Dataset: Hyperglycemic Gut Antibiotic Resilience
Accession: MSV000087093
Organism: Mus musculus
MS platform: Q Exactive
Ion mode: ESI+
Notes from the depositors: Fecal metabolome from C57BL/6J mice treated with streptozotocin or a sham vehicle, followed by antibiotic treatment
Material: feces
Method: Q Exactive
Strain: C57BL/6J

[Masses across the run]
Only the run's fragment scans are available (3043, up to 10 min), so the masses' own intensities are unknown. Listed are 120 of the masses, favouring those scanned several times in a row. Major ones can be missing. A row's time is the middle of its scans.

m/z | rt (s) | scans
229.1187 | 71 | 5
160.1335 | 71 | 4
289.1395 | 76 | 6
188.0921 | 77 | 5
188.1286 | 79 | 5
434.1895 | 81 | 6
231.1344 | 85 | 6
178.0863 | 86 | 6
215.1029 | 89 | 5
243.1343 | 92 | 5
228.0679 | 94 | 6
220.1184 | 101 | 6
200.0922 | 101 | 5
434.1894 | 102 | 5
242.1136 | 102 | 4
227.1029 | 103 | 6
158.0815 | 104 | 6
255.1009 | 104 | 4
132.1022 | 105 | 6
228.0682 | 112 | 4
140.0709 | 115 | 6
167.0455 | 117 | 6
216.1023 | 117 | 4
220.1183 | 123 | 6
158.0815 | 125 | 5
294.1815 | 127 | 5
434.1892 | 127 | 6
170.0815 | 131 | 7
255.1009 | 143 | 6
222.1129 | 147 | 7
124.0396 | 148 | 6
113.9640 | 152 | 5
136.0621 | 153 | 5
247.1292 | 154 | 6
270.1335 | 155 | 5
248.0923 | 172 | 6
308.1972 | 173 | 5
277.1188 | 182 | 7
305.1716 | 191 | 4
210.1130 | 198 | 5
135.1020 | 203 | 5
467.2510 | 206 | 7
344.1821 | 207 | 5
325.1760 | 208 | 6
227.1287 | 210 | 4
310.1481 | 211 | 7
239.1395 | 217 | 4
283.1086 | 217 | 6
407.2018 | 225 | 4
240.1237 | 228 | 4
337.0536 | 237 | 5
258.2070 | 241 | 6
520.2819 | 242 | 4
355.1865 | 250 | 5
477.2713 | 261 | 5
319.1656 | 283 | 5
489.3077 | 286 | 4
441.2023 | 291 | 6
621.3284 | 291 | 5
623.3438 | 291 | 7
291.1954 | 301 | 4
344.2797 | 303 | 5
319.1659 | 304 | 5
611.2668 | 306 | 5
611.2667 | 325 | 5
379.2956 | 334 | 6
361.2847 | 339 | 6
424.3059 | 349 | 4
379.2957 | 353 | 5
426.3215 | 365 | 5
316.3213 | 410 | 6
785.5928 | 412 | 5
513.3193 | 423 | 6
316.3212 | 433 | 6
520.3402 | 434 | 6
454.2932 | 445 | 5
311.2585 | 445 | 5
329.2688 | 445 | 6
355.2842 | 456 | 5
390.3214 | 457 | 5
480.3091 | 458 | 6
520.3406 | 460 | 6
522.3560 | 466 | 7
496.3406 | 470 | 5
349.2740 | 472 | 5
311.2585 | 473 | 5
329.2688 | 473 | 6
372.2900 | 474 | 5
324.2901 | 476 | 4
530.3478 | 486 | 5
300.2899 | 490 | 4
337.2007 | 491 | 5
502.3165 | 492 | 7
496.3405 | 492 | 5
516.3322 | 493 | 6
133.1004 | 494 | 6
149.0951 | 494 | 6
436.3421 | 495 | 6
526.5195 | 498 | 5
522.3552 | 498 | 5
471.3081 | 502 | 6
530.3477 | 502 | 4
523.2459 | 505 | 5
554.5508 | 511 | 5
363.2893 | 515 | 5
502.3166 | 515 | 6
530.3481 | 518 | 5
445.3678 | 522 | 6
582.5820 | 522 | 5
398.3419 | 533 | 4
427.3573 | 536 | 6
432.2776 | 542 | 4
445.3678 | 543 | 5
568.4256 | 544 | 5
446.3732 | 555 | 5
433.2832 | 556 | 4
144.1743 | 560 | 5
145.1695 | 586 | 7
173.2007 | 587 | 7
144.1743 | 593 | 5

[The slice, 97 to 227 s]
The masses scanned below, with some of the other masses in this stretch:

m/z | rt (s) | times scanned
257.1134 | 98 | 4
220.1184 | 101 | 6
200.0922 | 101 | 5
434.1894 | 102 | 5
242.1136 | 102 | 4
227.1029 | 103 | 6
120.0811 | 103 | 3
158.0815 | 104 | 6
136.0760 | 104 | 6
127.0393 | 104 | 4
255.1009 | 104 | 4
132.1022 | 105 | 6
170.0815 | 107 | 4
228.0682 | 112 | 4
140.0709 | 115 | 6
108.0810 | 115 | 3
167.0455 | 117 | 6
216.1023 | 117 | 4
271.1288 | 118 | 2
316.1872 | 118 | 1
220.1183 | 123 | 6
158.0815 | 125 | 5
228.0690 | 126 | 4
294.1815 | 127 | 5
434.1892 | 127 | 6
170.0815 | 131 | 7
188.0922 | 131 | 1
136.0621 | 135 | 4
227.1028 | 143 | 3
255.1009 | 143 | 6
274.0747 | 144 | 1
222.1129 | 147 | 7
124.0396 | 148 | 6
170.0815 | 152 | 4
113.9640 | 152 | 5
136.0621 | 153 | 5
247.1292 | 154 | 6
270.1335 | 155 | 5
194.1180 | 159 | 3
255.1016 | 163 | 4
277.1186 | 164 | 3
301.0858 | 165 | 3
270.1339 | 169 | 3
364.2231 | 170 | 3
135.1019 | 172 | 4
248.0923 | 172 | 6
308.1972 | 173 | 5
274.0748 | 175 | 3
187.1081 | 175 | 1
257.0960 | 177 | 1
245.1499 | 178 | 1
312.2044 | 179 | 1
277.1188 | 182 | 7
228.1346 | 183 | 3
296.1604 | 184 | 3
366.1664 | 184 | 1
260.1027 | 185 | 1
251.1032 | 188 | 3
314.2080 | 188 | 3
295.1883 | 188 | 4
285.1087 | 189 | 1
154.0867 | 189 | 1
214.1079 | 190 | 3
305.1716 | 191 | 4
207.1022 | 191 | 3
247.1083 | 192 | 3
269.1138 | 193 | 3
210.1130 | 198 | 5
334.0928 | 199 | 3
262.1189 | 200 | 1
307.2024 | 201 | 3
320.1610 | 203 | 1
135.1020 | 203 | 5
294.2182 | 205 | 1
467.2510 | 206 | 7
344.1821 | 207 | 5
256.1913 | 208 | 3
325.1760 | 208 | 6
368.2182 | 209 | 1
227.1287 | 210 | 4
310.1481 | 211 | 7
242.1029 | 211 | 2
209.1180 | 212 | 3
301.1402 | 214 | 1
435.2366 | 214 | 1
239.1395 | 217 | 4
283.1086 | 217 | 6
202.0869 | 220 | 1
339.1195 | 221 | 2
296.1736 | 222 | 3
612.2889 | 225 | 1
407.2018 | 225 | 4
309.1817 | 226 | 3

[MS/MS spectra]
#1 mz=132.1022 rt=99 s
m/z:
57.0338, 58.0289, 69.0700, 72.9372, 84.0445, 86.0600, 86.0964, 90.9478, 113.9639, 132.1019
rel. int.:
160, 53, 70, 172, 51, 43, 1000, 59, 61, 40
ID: C6H14NO2+; most likely C6H13NO2 as [M+H]+. No structure assigned. Estimated probability 1.00. Likely class: Carboxylic acids and derivatives.
Peak formulas, by exact mass:
57.0338: C3H5O+ (C3H9NO lost)
58.0289: C2H4NO+ (C4H10O lost)
69.0700: C5H9+ (CH5NO2 lost)
84.0445: C4H6NO+
86.0600: C4H8NO+ (C2H6O lost)
86.0964: C5H12N+ (CH2O2 lost)
132.1019: C6H14NO2+ (precursor)
Ranked candidates for C6H13NO2 [M+H]+:
Leucine, CC(C)CC(N)C(=O)O (0.17)
Isoleucine, CCC(C)C(N)C(=O)O (0.14)
something else (0.69)

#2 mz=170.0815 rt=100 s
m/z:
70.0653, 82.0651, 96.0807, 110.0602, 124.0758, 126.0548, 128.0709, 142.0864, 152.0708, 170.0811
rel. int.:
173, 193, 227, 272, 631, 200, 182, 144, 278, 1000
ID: Composition C8H12NO3+; not identified further. Estimated probability 1.00.
Peak formulas, by exact mass:
70.0653: C4H8N+
82.0651: C5H8N+ (C3H4O3 lost)
96.0807: C6H10N+ (C2H2O3 lost)
110.0602: C6H8NO+ (C2H4O2 lost)
124.0758: C7H10NO+ (CH2O2 lost)
126.0548: C6H8NO2+ (C2H4O lost)
128.0709: C6H10NO2+ (C2H2O lost)
142.0864: C7H12NO2+ (CO lost)
152.0708: C8H10NO2+ (H2O lost)
170.0811: C8H12NO3+ (precursor)

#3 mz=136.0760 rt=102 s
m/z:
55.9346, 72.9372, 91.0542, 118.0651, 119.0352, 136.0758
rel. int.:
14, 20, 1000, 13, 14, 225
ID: Composition C8H10NO+; not identified further. Estimated probability 1.00. Likely class: Benzene and substituted derivatives.
Peak formulas, by exact mass:
91.0542: C7H7+ (CH3NO lost)
136.0758: C8H10NO+ (precursor)

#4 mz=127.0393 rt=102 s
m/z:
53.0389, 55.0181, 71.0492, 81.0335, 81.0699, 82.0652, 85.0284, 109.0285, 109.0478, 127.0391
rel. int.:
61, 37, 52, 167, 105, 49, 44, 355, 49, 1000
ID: Composition C6H7O3+; not identified further. Estimated probability 1.00.
Peak formulas, by exact mass:
53.0389: C4H5+ (C2H2O3 lost)
55.0181: C3H3O+ (C3H4O2 lost)
71.0492: C4H7O+ (C2O2 lost)
81.0335: C5H5O+ (CH2O2 lost)
85.0284: C4H5O2+ (C2H2O lost)
109.0285: C6H5O2+ (H2O lost)
127.0391: C6H7O3+ (precursor)

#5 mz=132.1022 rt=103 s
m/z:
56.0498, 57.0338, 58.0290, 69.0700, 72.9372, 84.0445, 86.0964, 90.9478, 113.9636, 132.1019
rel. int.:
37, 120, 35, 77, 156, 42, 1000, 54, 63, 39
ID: Composition C6H14NO2+; not identified further. Estimated probability 1.00. Likely class: Carboxylic acids and derivatives. Possibly formed in the source.
Peak formulas, by exact mass:
57.0338: C3H5O+ (C3H9NO lost)
69.0700: C5H9+ (CH5NO2 lost)
84.0445: C4H6NO+
86.0964: C5H12N+ (CH2O2 lost)
132.1019: C6H14NO2+ (precursor)

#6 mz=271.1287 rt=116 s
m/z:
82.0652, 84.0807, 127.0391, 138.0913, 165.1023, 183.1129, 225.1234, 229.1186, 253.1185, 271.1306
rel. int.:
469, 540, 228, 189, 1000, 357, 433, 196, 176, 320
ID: Composition C12H19N2O5+; not identified further. Estimated probability 0.94. Likely class: Carboxylic acids and derivatives.
Peak formulas, by exact mass:
82.0652: C5H8N+
84.0807: C5H10N+
127.0391: C6H7O3+
138.0913: C8H12NO+
165.1023: C9H13N2O+
183.1129: C9H15N2O2+ (C3H4O3 lost)
225.1234: C11H17N2O3+ (CH2O2 lost)
229.1186: C10H17N2O4+ (C2H2O lost)
253.1185: C12H17N2O4+ (H2O lost)
271.1306: C12H19N2O5+ (precursor)

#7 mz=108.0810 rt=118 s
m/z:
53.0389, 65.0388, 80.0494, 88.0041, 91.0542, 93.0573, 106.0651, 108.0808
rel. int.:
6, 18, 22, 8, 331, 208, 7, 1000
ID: C7H10N+; most likely C7H9N as [M+H]+. No structure assigned. Estimated probability 0.99. Likely class: Benzene and substituted derivatives.
Peak formulas, by exact mass:
65.0388: C5H5+ (C2H5N lost)
80.0494: C5H6N+ (C2H4 lost)
91.0542: C7H7+ (NH3 lost)
93.0573: C6H7N+•
108.0808: C7H10N+ (precursor)
Ranked candidates for C7H9N [M+H]+:
o-Toluidine, Cc1ccccc1N (0.17)
4-Methylaniline, Cc1ccc(N)cc1 (0.13)
something else (0.70)

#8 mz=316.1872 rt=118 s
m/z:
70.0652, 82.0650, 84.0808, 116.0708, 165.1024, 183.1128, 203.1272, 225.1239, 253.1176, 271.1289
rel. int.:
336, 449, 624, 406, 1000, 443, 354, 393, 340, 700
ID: Formula candidates: C14H26N3O5+ 0.43. Precursor loses C2H7N to 271.1289, C3H9NO2 to 225.1239. Low-mass fragments fit 165.1024 C9H13N2O+, 116.0708 C5H10NO2+, 84.0808 C5H10N+, 82.0650 C5H8N+, 70.0652 C4H8N+.

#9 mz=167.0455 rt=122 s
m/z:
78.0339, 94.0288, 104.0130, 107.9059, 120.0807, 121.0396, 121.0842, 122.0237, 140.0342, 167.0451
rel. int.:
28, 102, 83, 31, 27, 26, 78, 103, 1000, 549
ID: C7H7N2O3+; most likely C7H6N2O3 as [M+H]+. No structure assigned. Estimated probability 0.97. Likely class: Pyridines and derivatives.
Peak formulas, by exact mass:
94.0288: C5H4NO+ (C2H3NO2 lost)
122.0237: C6H4NO2+ (CH3NO lost)
140.0342: C6H6NO3+ (HCN lost)
167.0451: C7H7N2O3+ (precursor)
Ranked candidates for C7H6N2O3 [M+H]+:
6-carbamoylpyridine-2-carboxylic acid, NC(=O)c1cccc(C(=O)O)n1 (0.14)
2-carbamoylpyridine-4-carboxylic acid, NC(=O)c1cc(C(=O)O)ccn1 (0.05)
something else (0.81)

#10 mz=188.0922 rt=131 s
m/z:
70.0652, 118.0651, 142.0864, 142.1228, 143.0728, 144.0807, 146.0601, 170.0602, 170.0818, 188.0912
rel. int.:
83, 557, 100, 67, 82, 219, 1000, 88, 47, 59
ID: Best ion formula, uncertain: C8H14NO4+. Some main peaks are unassigned, so the spectrum may be mixed.

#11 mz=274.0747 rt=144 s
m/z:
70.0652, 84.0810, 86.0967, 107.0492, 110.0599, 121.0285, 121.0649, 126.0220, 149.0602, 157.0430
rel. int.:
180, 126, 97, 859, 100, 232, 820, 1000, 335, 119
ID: C11H16NO5S+; most likely C11H15NO5S as [M+H]+. No structure assigned. Estimated probability 0.97.
Peak formulas, by exact mass:
70.0652: C4H8N+
84.0810: C5H10N+
86.0967: C5H12N+
107.0492: C7H7O+
110.0599: C6H8NO+
121.0285: C7H5O2+
121.0649: C8H9O+
126.0220: C2H8NO3S+
149.0602: C9H9O2+
Ranked candidates for C11H15NO5S [M+H]+:
O=C(CCc1cccc(O)c1)NCCS(=O)(=O)O (in silico) (0.19)
something else (0.81)

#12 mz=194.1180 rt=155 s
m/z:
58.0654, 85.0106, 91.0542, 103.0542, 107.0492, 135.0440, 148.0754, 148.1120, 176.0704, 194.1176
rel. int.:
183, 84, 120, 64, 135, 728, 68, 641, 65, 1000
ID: C11H16NO2+; most likely C11H15NO2 as [M+H]+. No structure assigned. Estimated probability 0.77.
Peak formulas, by exact mass:
58.0654: C3H8N+
91.0542: C7H7+
103.0542: C8H7+ (C3H9NO2 lost)
107.0492: C7H7O+ (C4H9NO lost)
135.0440: C8H7O2+ (C3H9N lost)
148.0754: C9H10NO+ (C2H6O lost)
148.1120: C10H14N+ (CH2O2 lost)
194.1176: C11H16NO2+ (precursor)

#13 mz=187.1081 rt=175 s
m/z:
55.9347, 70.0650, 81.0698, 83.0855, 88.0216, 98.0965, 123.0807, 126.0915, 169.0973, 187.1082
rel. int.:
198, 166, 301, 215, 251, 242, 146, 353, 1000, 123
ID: C8H15N2O3+; most likely C8H14N2O3 as [M+H]+. No structure assigned. Estimated probability 0.89.
Peak formulas, by exact mass:
70.0650: C4H8N+
81.0698: C6H9+
83.0855: C6H11+
98.0965: C6H12N+ (C2H3NO3 lost)
126.0915: C7H12NO+ (CH3NO2 lost)
169.0973: C8H13N2O2+ (H2O lost)
187.1082: C8H15N2O3+ (precursor)
Ranked candidates for C8H14N2O3 [M+H]+:
4-(5-methyl-2-oxoimidazolidin-4-yl)butanoic acid, CC1NC(=O)NC1CCCC(=O)O (0.35)
5-(2-oxoimidazolidin-4-yl)pentanoic acid, O=C(O)CCCCC1CNC(=O)N1 (0.04)
something else (0.61)

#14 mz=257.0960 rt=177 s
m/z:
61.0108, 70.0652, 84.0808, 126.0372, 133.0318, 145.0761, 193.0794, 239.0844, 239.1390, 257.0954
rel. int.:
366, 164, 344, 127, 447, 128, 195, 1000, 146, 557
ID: C11H17N2O3S+; most likely C11H16N2O3S as [M+H]+. No structure assigned. Estimated probability 0.93.
Peak formulas, by exact mass:
61.0108: C2H5S+
70.0652: C4H8N+
84.0808: C5H10N+
126.0372: C6H8NS+
133.0318: C5H9O2S+
145.0761: C9H9N2+
193.0794: C10H13N2S+ (CH2O2 + H2O lost)
239.0844: C11H15N2O2S+ (H2O lost)
257.0954: C11H17N2O3S+ (precursor)

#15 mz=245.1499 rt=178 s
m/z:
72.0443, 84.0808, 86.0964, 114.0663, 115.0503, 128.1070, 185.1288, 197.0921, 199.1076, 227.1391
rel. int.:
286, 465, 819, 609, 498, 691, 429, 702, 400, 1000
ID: C11H21N2O4+; most likely C11H20N2O4 as [M+H]+. No structure assigned. Estimated probability 0.98.
Peak formulas, by exact mass:
72.0443: C3H6NO+
84.0808: C5H10N+
86.0964: C5H12N+
115.0503: C4H7N2O2+
128.1070: C7H14NO+
185.1288: C9H17N2O2+ (C2H4O2 lost)
197.0921: C9H13N2O3+
199.1076: C9H15N2O3+ (C2H6O lost)
227.1391: C11H19N2O3+ (H2O lost)
Ranked candidates for C11H20N2O4 [M+H]+:
CC(=O)NCCCCCNC(=O)CCC(=O)O (in silico) (0.22)
something else (0.78)

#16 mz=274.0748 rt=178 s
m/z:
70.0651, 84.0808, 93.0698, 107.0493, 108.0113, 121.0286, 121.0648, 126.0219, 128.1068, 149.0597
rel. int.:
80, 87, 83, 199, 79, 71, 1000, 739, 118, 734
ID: C11H16NO5S+; most likely C11H15NO5S as [M+H]+. No structure assigned. Estimated probability 0.99.
Peak formulas, by exact mass:
70.0651: C4H8N+
84.0808: C5H10N+
93.0698: C7H9+
107.0493: C7H7O+
108.0113: C2H6NO2S+
121.0286: C7H5O2+
121.0648: C8H9O+
126.0219: C2H8NO3S+
128.1068: C7H14NO+
149.0597: C9H9O2+
Ranked candidates for C11H15NO5S [M+H]+:
O=C(CCc1cccc(O)c1)NCCS(=O)(=O)O (in silico) (0.19)
something else (0.81)

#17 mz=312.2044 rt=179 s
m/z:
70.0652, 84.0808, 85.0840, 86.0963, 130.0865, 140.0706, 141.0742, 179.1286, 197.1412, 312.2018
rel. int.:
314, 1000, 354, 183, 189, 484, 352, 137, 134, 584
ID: Low-mass fragments fit 86.0963 C5H12N+, 84.0808 C5H10N+, 70.0652 C4H8N+.

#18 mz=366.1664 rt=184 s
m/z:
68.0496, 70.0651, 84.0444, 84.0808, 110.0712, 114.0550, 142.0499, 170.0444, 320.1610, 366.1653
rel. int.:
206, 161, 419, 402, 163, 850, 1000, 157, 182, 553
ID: Best ion formula, uncertain: C17H24N3O6+. This ion alone may not settle the call. Estimated probability 0.62.
Peak formulas, by exact mass:
68.0496: C4H6N+
70.0651: C4H8N+
84.0444: C4H6NO+
84.0808: C5H10N+
110.0712: C5H8N3+
114.0550: C5H8NO2+
142.0499: C6H8NO3+
170.0444: C7H8NO4+
320.1610: C16H22N3O4+ (CH2O2 lost)
366.1653: C17H24N3O6+ (precursor)

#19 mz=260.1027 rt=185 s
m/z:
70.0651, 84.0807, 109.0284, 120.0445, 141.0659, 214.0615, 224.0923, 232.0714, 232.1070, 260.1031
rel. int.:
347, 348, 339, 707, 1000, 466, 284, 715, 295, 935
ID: Best ion formula, uncertain: C13H14N3O3+. This ion alone may not settle the call. Estimated probability 0.63.
Peak formulas, by exact mass:
70.0651: C4H8N+
84.0807: C5H10N+
109.0284: C6H5O2+
120.0445: C7H6NO+
141.0659: C6H9N2O2+
214.0615: C11H8N3O2+ (C2H6O lost)
232.0714: C11H10N3O3+ (C2H4 lost)
232.1070: C12H14N3O2+ (CO lost)
260.1031: C13H14N3O3+ (precursor)

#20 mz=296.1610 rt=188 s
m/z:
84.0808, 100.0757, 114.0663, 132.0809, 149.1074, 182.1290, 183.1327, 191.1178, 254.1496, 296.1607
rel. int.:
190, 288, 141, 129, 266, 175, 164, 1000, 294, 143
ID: Best formula C14H21N3O4 as [M+H]+; not identified further.
Peak formulas, by exact mass:
84.0808: C5H10N+
100.0757: C5H10NO+
114.0663: C4H8N3O+
132.0809: C9H10N+
149.1074: C9H13N2+
182.1290: C9H16N3O+
191.1178: C11H15N2O+
254.1496: C12H20N3O3+ (C2H2O lost)
296.1607: C14H22N3O4+ (precursor)

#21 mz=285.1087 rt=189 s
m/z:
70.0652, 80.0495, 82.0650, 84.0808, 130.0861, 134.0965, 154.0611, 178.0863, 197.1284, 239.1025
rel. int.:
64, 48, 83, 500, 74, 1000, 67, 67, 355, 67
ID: Formula C12H16N2O6 ([M+H]+), rings plus double bonds: 6. No structure assigned.
Peak formulas, by exact mass:
70.0652: C4H8N+
80.0495: C5H6N+
82.0650: C5H8N+
84.0808: C5H10N+
130.0861: C6H12NO2+
134.0965: C9H12N+
178.0863: C10H12NO2+
197.1284: C10H17N2O2+ (C2O4 lost)
239.1025: C11H15N2O4+ (CH2O2 lost)

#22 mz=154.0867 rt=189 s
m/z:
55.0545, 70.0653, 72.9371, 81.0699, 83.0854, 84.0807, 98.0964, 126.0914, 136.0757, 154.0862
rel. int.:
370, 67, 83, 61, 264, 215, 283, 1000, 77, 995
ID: Composition C8H12NO2+; not identified further. Estimated probability 1.00.
Peak formulas, by exact mass:
55.0545: C4H7+ (C4H5NO2 lost)
70.0653: C4H8N+ (C4H4O2 lost)
81.0699: C6H9+ (C2H3NO2 lost)
83.0854: C6H11+ (C2HNO2 lost)
84.0807: C5H10N+ (C3H2O2 lost)
98.0964: C6H12N+ (C2O2 lost)
126.0914: C7H12NO+ (CO lost)
136.0757: C8H10NO+ (H2O lost)
154.0862: C8H12NO2+ (precursor)

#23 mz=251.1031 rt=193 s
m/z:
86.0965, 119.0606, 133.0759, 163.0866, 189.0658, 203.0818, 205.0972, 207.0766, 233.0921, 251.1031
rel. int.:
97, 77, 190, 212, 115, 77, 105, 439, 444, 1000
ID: Composition C12H15N2O4+; not identified further. Estimated probability 1.00.
Peak formulas, by exact mass:
119.0606: C7H7N2+
133.0759: C8H9N2+
163.0866: C9H11N2O+ (C3H4O3 lost)
189.0658: C10H9N2O2+ (C2H6O2 lost)
203.0818: C11H11N2O2+ (CH4O2 lost)
205.0972: C11H13N2O2+ (CH2O2 lost)
207.0766: C10H11N2O3+ (C2H4O lost)
233.0921: C12H13N2O3+ (H2O lost)
251.1031: C12H15N2O4+ (precursor)

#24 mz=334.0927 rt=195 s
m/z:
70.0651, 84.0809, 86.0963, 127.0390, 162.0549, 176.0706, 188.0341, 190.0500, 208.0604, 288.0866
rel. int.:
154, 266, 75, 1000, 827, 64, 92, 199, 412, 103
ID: Level 4: C16H15NO7 | [M+H]+.
Peak formulas, by exact mass:
70.0651: C4H8N+
84.0809: C5H10N+
127.0390: C6H7O3+
162.0549: C9H8NO2+
176.0706: C10H10NO2+
188.0341: C10H6NO3+
190.0500: C10H8NO3+
208.0604: C10H10NO4+
288.0866: C15H14NO5+ (CH2O2 lost)

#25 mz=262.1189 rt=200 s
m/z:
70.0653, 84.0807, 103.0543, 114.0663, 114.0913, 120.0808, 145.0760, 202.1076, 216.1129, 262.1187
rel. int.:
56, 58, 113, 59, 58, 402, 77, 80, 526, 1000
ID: C13H16N3O3+; most likely C13H15N3O3 as [M+H]+. No structure assigned. Estimated probability 0.85. Likely class: Carboxylic acids and derivatives.
Peak formulas, by exact mass:
70.0653: C4H8N+
84.0807: C5H10N+
103.0543: C8H7+
114.0663: C4H8N3O+
114.0913: C6H12NO+
120.0808: C8H10N+
145.0760: C9H9N2+
216.1129: C12H14N3O+ (CH2O2 lost)
262.1187: C13H16N3O3+ (precursor)

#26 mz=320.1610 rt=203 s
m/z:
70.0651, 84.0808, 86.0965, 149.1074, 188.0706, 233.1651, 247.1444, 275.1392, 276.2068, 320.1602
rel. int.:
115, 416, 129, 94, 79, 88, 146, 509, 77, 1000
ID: Best ion formula, uncertain: C16H22N3O4+. This ion alone may not settle the call. Estimated probability 0.90.
Peak formulas, by exact mass:
70.0651: C4H8N+
84.0808: C5H10N+
86.0965: C5H12N+
149.1074: C9H13N2+
188.0706: C11H10NO2+
233.1651: C14H21N2O+ (C2HNO3 lost)
247.1444: C14H19N2O2+ (C2H3NO2 lost)
275.1392: C15H19N2O3+ (CH3NO lost)
320.1602: C16H22N3O4+ (precursor)

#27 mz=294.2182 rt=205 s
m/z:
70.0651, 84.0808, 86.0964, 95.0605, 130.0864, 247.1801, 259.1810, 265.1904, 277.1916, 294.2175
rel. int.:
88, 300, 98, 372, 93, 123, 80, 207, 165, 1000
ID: Ion C16H28N3O2+; neutral C16H27N3O2, RDBE 5; structure open.
Peak formulas, by exact mass:
70.0651: C4H8N+
84.0808: C5H10N+
86.0964: C5H12N+
95.0605: C5H7N2+
130.0864: C6H12NO2+
247.1801: C15H23N2O+ (CH5NO lost)
259.1810: C16H23N2O+ (H2O + NH3 lost)
265.1904: C15H25N2O2+ (CH3N lost)
277.1916: C16H25N2O2+ (NH3 lost)
294.2175: C16H28N3O2+ (precursor)

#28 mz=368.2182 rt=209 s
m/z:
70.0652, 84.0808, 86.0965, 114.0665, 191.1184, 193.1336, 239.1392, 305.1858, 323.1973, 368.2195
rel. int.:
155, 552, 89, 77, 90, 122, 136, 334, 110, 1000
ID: C18H30N3O5+; most likely C18H29N3O5 as [M+H]+. No structure assigned. Estimated probability 0.79. Likely class: Carboxylic acids and derivatives.
Peak formulas, by exact mass:
70.0652: C4H8N+
84.0808: C5H10N+
86.0965: C5H12N+
114.0665: C4H8N3O+
191.1184: C11H15N2O+
193.1336: C11H17N2O+
239.1392: C12H19N2O3+
305.1858: C17H25N2O3+ (CH5NO2 lost)
323.1973: C17H27N2O4+ (CH3NO lost)
368.2195: C18H30N3O5+ (precursor)

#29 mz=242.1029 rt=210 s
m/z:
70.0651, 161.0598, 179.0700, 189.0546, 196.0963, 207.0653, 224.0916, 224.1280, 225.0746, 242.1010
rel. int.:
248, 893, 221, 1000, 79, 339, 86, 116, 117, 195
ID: Composition C11H16NO5+; not identified further. Estimated probability 1.00.
Peak formulas, by exact mass:
161.0598: C10H9O2+
179.0700: C10H11O3+ (CH5NO2 lost)
189.0546: C11H9O3+ (2 H2O + NH3 lost)
196.0963: C10H14NO3+ (CH2O2 lost)
207.0653: C11H11O4+ (H2O + NH3 lost)
224.0916: C11H14NO4+ (H2O lost)
242.1010: C11H16NO5+ (precursor)

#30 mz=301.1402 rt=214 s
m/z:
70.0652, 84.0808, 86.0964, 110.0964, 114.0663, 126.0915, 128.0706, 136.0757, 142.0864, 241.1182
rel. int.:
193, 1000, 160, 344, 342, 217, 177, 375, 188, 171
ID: Composition C13H21N2O6+; not identified further. This ion alone may not settle the call. Estimated probability 0.93.
Peak formulas, by exact mass:
70.0652: C4H8N+
84.0808: C5H10N+
86.0964: C5H12N+
110.0964: C7H12N+
126.0915: C7H12NO+
128.0706: C6H10NO2+
136.0757: C8H10NO+
142.0864: C7H12NO2+
241.1182: C11H17N2O4+ (C2H4O2 lost)

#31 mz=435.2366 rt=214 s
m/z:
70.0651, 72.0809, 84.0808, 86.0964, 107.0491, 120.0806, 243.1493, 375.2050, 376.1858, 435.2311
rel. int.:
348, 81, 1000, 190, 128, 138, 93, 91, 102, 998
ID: Low-mass fragments fit 120.0806 C8H10N+, 107.0491 C7H7O+, 86.0964 C5H12N+, 84.0808 C5H10N+, 72.0809 C4H10N+, 70.0651 C4H8N+.

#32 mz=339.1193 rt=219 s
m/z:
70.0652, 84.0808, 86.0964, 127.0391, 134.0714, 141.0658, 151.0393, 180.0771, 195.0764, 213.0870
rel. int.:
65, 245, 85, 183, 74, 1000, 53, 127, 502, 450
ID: Level 4: C15H18N2O7 | [M+H]+.
Peak formulas, by exact mass:
70.0652: C4H8N+
84.0808: C5H10N+
86.0964: C5H12N+
127.0391: C6H7O3+
141.0658: C6H9N2O2+
151.0393: C8H7O3+
180.0771: C10H12O3+•
195.0764: C9H11N2O3+
213.0870: C9H13N2O4+

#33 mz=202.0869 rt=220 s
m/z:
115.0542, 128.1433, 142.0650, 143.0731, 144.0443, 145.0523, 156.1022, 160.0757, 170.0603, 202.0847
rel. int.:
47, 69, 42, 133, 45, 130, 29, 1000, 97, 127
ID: Composition C12H12NO2+; not identified further. Estimated probability 1.00. Likely class: Indoles and derivatives.
Peak formulas, by exact mass:
115.0542: C9H7+ (C3H5NO2 lost)
142.0650: C10H8N+ (C2H4O2 lost)
143.0731: C10H9N+•
144.0443: C9H6NO+ (C3H6O lost)
145.0523: C9H7NO+•
160.0757: C10H10NO+ (C2H2O lost)
170.0603: C11H8NO+ (CH4O lost)
202.0847: C12H12NO2+ (precursor)

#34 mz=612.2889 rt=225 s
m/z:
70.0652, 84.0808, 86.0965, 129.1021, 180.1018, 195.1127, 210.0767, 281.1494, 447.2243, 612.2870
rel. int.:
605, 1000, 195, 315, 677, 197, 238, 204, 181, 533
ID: Low-mass fragments fit 86.0965 C5H12N+, 84.0808 C5H10N+, 70.0652 C4H8N+.

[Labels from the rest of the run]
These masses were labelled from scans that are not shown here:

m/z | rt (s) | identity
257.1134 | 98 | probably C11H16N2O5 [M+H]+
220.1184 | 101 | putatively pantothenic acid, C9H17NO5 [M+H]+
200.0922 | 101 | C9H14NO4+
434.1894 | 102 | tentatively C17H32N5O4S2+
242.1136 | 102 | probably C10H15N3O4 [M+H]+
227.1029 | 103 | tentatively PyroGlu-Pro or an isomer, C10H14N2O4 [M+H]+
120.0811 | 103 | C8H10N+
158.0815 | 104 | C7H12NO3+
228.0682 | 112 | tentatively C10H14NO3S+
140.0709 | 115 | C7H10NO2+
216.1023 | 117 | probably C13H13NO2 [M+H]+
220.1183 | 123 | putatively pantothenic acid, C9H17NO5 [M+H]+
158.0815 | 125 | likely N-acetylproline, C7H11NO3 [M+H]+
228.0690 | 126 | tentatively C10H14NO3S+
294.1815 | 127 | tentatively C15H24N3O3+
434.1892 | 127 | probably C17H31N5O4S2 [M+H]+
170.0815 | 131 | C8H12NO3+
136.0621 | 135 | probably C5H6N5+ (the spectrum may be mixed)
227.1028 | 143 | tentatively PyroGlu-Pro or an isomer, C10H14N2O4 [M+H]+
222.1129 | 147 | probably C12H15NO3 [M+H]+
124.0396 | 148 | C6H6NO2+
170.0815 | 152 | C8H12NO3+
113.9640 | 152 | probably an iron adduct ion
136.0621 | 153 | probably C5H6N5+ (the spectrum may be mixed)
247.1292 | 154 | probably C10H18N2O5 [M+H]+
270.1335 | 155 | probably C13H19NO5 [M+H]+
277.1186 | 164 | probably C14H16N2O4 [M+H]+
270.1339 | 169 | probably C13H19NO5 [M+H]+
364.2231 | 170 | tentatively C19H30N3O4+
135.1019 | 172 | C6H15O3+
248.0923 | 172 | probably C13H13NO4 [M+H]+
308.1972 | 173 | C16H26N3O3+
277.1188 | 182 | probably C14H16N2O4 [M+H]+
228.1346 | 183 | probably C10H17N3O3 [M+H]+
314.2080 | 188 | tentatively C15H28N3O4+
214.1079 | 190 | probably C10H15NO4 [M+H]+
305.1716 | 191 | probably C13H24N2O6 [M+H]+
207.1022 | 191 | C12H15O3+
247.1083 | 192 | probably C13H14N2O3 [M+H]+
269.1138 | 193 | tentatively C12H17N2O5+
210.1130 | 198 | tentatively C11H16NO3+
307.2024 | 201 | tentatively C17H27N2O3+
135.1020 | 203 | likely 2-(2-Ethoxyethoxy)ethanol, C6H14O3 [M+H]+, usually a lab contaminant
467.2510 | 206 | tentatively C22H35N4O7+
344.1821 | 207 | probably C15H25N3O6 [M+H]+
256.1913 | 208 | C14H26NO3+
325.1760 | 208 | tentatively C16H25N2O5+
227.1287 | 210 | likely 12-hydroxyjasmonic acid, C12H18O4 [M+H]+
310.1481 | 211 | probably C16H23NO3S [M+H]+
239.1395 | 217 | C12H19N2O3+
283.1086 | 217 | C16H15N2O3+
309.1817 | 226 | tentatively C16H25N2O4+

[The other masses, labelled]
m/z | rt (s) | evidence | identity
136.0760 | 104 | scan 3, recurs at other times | C8H10NO+ (perhaps background, or a peak's tail)
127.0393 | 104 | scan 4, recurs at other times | C6H7O3+ (perhaps background, or a peak's tail)
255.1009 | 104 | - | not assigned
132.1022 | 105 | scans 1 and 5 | probably C6H13NO2 [M+H]+
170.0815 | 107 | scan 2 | C8H12NO3+
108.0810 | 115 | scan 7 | probably C7H9N [M+H]+
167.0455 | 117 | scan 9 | probably C7H6N2O3 [M+H]+
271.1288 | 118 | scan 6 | C12H19N2O5+
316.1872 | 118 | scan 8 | not assigned
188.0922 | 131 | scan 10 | tentatively C8H14NO4+ (the spectrum may be mixed)
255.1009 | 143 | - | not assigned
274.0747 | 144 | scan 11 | probably C11H15NO5S [M+H]+
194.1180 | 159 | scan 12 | probably C11H15NO2 [M+H]+
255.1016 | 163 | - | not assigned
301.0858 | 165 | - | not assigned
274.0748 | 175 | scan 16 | probably C11H15NO5S [M+H]+
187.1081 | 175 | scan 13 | probably C8H14N2O3 [M+H]+
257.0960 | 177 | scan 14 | probably C11H16N2O3S [M+H]+
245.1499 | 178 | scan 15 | probably C11H20N2O4 [M+H]+
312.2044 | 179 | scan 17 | not assigned
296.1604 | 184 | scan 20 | probably C14H21N3O4 [M+H]+
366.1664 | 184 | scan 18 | tentatively C17H24N3O6+
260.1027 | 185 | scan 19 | tentatively C13H14N3O3+
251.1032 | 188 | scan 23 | C12H15N2O4+
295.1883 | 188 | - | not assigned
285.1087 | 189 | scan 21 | probably C12H16N2O6 [M+H]+
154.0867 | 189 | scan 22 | C8H12NO2+
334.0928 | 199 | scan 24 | probably C16H15NO7 [M+H]+
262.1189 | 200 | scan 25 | probably C13H15N3O3 [M+H]+
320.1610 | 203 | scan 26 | tentatively C16H22N3O4+
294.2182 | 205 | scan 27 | C16H28N3O2+
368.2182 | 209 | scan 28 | probably C18H29N3O5 [M+H]+
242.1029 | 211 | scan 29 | C11H16NO5+
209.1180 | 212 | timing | probably [M+H-H2O]+ of the molecule that gives 227.1287 (likely 12-hydroxyjasmonic acid)
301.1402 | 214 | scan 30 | probably C13H21N2O6+
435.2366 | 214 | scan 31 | not assigned
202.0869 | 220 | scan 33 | C12H12NO2+
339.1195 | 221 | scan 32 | probably C15H18N2O7 [M+H]+
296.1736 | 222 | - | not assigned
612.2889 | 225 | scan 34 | not assigned
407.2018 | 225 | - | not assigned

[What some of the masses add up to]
- At 210 s, 2 masses probably come from one molecule, likely 12-hydroxyjasmonic acid (C12H18O4): 227.1287 [M+H]+ and 209.1180 [M+H-H2O]+.